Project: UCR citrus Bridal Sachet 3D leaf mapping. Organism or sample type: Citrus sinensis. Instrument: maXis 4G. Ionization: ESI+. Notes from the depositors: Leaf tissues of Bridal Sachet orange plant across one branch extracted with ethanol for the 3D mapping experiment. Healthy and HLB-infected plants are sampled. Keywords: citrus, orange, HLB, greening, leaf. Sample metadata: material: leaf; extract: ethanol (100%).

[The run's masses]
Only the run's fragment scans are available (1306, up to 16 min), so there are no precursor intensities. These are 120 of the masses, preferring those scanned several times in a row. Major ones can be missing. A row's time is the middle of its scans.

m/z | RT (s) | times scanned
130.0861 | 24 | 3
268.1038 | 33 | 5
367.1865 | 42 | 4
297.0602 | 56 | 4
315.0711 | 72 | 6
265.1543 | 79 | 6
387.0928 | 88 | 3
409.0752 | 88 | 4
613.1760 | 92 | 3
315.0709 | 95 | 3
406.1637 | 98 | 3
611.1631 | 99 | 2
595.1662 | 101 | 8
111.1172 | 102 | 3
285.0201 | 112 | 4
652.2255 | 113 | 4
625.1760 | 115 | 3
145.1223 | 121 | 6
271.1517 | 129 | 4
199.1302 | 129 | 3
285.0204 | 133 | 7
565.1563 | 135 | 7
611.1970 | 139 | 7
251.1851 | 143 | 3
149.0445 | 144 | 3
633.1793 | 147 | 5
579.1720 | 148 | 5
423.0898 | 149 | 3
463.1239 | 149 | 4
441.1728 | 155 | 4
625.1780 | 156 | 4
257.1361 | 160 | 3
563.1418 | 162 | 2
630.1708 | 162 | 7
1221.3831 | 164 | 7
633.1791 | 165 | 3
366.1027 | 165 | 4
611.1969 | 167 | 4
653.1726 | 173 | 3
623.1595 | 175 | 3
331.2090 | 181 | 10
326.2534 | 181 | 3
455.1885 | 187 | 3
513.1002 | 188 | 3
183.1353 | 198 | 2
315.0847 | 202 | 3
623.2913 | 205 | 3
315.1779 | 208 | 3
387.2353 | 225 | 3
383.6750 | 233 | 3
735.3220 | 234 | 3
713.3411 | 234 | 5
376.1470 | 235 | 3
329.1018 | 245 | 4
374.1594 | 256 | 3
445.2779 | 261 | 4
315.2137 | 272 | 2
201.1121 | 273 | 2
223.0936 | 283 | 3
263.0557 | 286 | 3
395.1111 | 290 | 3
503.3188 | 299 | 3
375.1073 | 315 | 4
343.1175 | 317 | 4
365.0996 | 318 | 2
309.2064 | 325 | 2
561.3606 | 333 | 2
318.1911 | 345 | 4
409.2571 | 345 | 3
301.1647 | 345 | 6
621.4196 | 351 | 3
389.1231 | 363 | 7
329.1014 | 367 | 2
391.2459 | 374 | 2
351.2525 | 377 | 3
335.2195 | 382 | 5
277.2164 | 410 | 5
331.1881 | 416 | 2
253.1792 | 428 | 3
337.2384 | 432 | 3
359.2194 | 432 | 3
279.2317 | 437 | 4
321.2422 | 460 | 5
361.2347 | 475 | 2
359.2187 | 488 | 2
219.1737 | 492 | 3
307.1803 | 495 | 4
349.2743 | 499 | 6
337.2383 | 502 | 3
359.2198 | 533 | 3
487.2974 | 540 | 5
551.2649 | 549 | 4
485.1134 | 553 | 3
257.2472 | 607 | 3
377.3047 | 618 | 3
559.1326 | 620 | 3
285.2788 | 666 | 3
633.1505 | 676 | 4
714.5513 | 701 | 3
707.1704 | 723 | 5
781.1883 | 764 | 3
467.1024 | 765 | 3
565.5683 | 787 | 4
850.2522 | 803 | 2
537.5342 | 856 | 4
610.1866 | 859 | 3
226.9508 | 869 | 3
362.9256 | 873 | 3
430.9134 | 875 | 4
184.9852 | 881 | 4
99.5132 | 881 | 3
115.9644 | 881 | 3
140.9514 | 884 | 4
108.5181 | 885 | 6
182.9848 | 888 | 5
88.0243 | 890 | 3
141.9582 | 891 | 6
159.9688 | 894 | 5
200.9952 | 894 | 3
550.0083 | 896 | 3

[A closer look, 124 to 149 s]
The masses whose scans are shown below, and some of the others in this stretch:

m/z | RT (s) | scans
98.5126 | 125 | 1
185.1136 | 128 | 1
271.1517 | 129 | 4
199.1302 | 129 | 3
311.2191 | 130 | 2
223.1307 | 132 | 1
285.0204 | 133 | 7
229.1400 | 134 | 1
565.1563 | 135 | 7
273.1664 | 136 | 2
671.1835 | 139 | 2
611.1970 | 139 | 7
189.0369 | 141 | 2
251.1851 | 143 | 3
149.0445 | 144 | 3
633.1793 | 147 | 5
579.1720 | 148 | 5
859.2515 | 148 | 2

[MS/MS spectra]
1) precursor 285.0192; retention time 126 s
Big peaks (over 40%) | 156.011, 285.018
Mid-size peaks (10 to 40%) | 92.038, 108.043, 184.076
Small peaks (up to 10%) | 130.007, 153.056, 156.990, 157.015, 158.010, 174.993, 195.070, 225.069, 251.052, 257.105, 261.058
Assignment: Tentatively Sulfaclozine, Nc1ccc(S(=O)(=O)Nc2cncc(Cl)n2)cc1 or a related isomer (C10H9ClN4O2S, [M+H]+). (p = 0.57). Class: Benzene and substituted derivatives.
Annotated peaks: 108.043 C6H6NO+; 130.007 C3H4N3OS+; 156.011 C6H6NO2S+; 156.990 C4H2ClN4O+; 158.010 C5H5ClN3O+; 285.018 precursor

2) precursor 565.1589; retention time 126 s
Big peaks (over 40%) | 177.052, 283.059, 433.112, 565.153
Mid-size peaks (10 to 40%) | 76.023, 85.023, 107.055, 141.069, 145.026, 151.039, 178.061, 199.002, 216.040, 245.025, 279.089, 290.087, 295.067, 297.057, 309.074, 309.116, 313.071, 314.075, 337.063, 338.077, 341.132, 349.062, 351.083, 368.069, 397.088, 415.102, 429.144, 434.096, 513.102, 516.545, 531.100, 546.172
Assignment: Best ion formula, uncertain: C26H29O14+. (p = 0.79).
Annotated peaks: 141.069 C11H9+; 151.039 C8H7O3+; 283.059 C16H11O5+; 295.067 C10H15O10+; 297.057 C13H13O8+; 309.074 C18H13O5+; 309.116 C12H21O9+; 313.071 C17H13O6+; 337.063 C8H17O14+; 349.062 C9H17O14+; 351.083 C20H15O6+; 397.088 C21H17O8+; 415.102 C21H19O9+; 433.112 C21H21O10+; 513.102 C25H21O12+; 565.153 precursor

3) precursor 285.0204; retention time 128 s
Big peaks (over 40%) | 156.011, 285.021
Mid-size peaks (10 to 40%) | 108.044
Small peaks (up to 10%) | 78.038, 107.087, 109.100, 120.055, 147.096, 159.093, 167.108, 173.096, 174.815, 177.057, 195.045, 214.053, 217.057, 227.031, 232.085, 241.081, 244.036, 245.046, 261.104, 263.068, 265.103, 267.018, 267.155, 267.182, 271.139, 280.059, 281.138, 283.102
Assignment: Tentatively Sulfachloropyridazine, Nc1ccc(S(=O)(=O)Nc2ccc(Cl)nn2)cc1 (C10H9ClN4O2S, [M+H]+). (p = 0.56). Class: Benzene and substituted derivatives.
Ranked candidates for C10H9ClN4O2S [M+H]+: Sulfachloropyridazine, Nc1ccc(S(=O)(=O)Nc2ccc(Cl)nn2)cc1: 0.56; Sulfaclozine, Nc1ccc(S(=O)(=O)Nc2cncc(Cl)n2)cc1: 0.35; not listed: 0.09
Annotated peaks: 108.044 C6H6NO+; 156.011 C6H6NO2S+; 285.021 precursor

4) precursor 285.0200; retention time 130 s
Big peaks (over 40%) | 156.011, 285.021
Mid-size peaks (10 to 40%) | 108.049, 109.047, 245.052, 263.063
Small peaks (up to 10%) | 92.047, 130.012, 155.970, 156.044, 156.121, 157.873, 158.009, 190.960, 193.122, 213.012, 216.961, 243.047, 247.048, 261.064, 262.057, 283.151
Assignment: Likely Sulfachloropyridazine, Nc1ccc(S(=O)(=O)Nc2ccc(Cl)nn2)cc1 or a close isomer (C10H9ClN4O2S, [M+H]+). (p = 0.83). Class: Benzene and substituted derivatives.
Annotated peaks: 156.011 C6H6NO2S+; 285.021 precursor

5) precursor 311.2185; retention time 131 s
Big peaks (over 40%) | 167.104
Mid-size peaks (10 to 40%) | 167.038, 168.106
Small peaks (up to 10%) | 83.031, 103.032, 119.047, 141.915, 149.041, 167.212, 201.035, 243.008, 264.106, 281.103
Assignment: Best ion formula, uncertain: C16H32NaO4+. A better scan would help confirm this. (p = 0.83).
Annotated peaks: 167.104 C8H16NaO2+

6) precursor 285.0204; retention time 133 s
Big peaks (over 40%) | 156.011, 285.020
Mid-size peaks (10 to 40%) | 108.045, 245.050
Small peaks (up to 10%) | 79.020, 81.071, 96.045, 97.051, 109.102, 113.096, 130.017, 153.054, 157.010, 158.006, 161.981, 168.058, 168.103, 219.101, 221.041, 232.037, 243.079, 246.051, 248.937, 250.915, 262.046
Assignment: Tentatively Sulfaclozine, Nc1ccc(S(=O)(=O)Nc2cncc(Cl)n2)cc1 or a related isomer (C10H9ClN4O2S, [M+H]+). (p = 0.57). Class: Benzene and substituted derivatives.
Annotated peaks: 79.020 C2H7OS+; 96.045 C5H6NO+; 108.045 C6H6NO+; 156.011 C6H6NO2S+; 285.020 precursor

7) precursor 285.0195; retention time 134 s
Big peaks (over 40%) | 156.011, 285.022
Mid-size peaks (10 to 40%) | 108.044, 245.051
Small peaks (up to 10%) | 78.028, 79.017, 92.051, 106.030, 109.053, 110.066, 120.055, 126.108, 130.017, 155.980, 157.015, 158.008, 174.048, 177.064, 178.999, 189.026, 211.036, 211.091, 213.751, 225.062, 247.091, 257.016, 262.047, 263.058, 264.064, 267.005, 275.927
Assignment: Tentatively Sulfachloropyridazine, Nc1ccc(S(=O)(=O)Nc2ccc(Cl)nn2)cc1 (C10H9ClN4O2S, [M+H]+). (p = 0.56). Class: Benzene and substituted derivatives.
Ranked candidates for C10H9ClN4O2S [M+H]+: Sulfachloropyridazine, Nc1ccc(S(=O)(=O)Nc2ccc(Cl)nn2)cc1: 0.56; Sulfaclozine, Nc1ccc(S(=O)(=O)Nc2cncc(Cl)n2)cc1: 0.37; sulfachlorpyrazine, Nc1ccc(S(=O)(=O)Nc2cnc(Cl)cn2)cc1: 0.03; not listed: 0.04
Annotated peaks: 108.044 C6H6NO+; 156.011 C6H6NO2S+; 285.022 precursor

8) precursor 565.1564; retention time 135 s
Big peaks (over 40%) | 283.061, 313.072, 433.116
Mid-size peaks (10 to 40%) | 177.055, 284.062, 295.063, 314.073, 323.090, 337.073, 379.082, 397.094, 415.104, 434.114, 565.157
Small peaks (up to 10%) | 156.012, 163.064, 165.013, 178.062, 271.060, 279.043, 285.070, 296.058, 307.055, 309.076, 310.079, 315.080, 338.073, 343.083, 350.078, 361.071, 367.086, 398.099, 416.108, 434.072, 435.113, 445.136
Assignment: Ion C26H29O14+, likely [M+H]+ of C26H28O14; structure open. (p = 0.98). Class: Flavonoids.
Ranked candidates for C26H28O14 [M+H]+: Isovitexin 2''-O-arabinoside, O=c1cc(-c2ccc(O)cc2)oc2cc(O)c(C3OC(CO)C(O)C(O)C3OC3OCC(O)C(O)C3O)c(O)c12: 0.10; O=c1cc(-c2ccc(O)cc2)oc2c(C3OC(CO)C(O)C(O)C3OC3OCC(O)C(O)C3O)c(O)cc(O)c12: 0.06; O=c1cc(-c2ccc(O)cc2)oc2c(C3OC(CO)C(O)C(O)C3OC3OC(CO)C(O)C3O)c(O)cc(O)c12: 0.04; not listed: 0.80
Annotated peaks: 177.055 C10H9O3+; 271.060 C15H11O5+; 283.061 C16H11O5+; 295.063 C10H15O10+; 309.076 C18H13O5+; 313.072 C17H13O6+; 323.090 C19H15O5+; 337.073 C12H17O11+; 367.086 C13H19O12+; 379.082 C14H19O12+; 435.113 C17H23O13+; 565.157 precursor

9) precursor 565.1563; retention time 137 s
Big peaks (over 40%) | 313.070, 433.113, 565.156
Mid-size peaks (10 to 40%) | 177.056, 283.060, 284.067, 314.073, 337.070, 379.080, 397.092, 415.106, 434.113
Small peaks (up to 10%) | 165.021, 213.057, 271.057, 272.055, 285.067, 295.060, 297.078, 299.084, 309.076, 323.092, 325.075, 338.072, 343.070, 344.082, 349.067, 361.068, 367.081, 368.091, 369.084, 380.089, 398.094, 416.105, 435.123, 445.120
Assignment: Ion C26H29O14+, likely [M+H]+ of C26H28O14; structure open. (p = 0.99). Class: Flavonoids.
Ranked candidates for C26H28O14 [M+H]+: Isovitexin 2''-O-arabinoside, O=c1cc(-c2ccc(O)cc2)oc2cc(O)c(C3OC(CO)C(O)C(O)C3OC3OCC(O)C(O)C3O)c(O)c12: 0.10; O=c1cc(-c2ccc(O)cc2)oc2c(C3OC(CO)C(O)C(O)C3OC3OCC(O)C(O)C3O)c(O)cc(O)c12: 0.06; O=c1cc(-c2ccc(O)cc2)oc2c(C3OC(CO)C(O)C(O)C3OC3OC(CO)C(O)C3O)c(O)cc(O)c12: 0.04; not listed: 0.80
Annotated peaks: 177.056 C10H9O3+; 283.060 C16H11O5+; 295.060 C17H11O5+; 309.076 C18H13O5+; 313.070 C17H13O6+; 323.092 C19H15O5+; 337.070 C19H13O6+; 367.081 C20H15O7+; 397.092 C21H17O8+; 415.106 C14H23O14+; 433.113 C21H21O10+; 435.123 C21H23O10+; 565.156 precursor

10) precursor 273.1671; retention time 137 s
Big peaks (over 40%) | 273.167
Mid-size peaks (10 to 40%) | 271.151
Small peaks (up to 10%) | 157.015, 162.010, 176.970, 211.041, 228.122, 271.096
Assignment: Best ion formula, uncertain: C12H26NaO5+. Another ion of the same compound would help confirm this.

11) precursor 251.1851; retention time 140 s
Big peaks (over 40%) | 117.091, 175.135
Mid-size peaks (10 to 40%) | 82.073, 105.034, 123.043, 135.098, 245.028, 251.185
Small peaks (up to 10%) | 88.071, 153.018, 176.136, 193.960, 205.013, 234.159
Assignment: Best ion formula, uncertain: C12H27O5+. A better scan would help confirm this.

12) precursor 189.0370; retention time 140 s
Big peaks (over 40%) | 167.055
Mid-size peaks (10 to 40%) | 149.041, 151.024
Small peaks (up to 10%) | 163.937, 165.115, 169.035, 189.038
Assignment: Reads as siloxane background ion. (p = 0.95)

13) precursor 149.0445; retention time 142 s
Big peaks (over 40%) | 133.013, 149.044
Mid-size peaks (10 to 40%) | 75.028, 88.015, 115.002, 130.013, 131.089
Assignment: Best ion formula, uncertain: C5H9O5+. A better scan would help confirm this. (p = 0.83).
Ranked candidates for C5H8O5 [M+H]+: Ribono-1,4-lactone, O=C1OC(CO)C(O)C1O: 0.13; not listed: 0.87
Annotated peaks: 115.002 C4H3O4+; 133.013 C4H5O5+ loss of CH4; 149.044 precursor

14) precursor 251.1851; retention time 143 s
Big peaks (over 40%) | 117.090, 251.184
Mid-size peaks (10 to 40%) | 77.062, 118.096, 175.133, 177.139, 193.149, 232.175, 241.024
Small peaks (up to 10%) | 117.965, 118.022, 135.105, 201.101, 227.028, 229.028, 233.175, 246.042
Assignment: Best ion formula, uncertain: C12H27O5+. (p = 0.55).
Annotated peaks: 117.090 C6H13O2+; 175.133 C9H19O3+ loss of C3H8O2; 251.184 precursor

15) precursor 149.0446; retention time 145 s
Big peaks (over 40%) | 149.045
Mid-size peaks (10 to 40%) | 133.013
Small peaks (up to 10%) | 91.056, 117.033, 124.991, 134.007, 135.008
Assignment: Best ion formula, uncertain: C5H9O5+. A better scan would help confirm this.

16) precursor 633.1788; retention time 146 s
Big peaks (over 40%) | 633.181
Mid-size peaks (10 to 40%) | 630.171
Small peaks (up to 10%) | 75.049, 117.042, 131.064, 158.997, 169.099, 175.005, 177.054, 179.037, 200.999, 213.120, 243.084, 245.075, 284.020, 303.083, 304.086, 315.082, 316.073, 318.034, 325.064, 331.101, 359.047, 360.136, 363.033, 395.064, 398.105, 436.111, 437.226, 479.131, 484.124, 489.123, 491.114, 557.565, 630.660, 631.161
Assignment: Best ion formula, uncertain: C28H34NaO15+. (p = 0.84).
Ranked candidates for C28H34O15 [M+Na]+: Hesperidin, COc1ccc(C2CC(=O)c3c(O)cc(OC4OC(COC5OC(C)C(O)C(O)C5O)C(O)C(O)C4O)cc3O2)cc1O: 0.07; COc1cc(OC2OC(COC3OC(C)C(O)C(O)C3O)C(O)C(O)C2O)c2c(O)c3c(=O)oc(C)cc3c(OC)c2c1: 0.03; not listed: 0.90
Annotated peaks: 177.054 C10H9O3+; 200.999 C5H6NaO7+; 245.075 C12H14NaO4+; 359.047 C10H15O14+; 633.181 precursor

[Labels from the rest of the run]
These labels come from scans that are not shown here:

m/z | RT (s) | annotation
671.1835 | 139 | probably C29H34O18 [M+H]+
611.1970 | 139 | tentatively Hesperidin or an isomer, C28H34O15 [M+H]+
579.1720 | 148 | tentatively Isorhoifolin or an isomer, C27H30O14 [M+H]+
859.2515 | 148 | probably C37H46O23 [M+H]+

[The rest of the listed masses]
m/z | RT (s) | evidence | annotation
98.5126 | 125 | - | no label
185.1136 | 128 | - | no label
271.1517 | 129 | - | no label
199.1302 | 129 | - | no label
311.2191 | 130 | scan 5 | tentatively C16H32NaO4+
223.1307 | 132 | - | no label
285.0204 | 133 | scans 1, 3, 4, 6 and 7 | likely Sulfachloropyridazine or an isomer, C10H9ClN4O2S [M+H]+, often an added standard
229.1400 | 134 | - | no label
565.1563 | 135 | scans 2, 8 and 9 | probably C26H28O14 [M+H]+
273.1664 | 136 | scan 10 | tentatively C12H26NaO5+
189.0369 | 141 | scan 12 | probably a siloxane background ion
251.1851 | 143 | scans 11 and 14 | tentatively C12H27O5+
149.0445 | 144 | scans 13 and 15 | tentatively C5H9O5+
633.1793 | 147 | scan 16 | tentatively C28H34NaO15+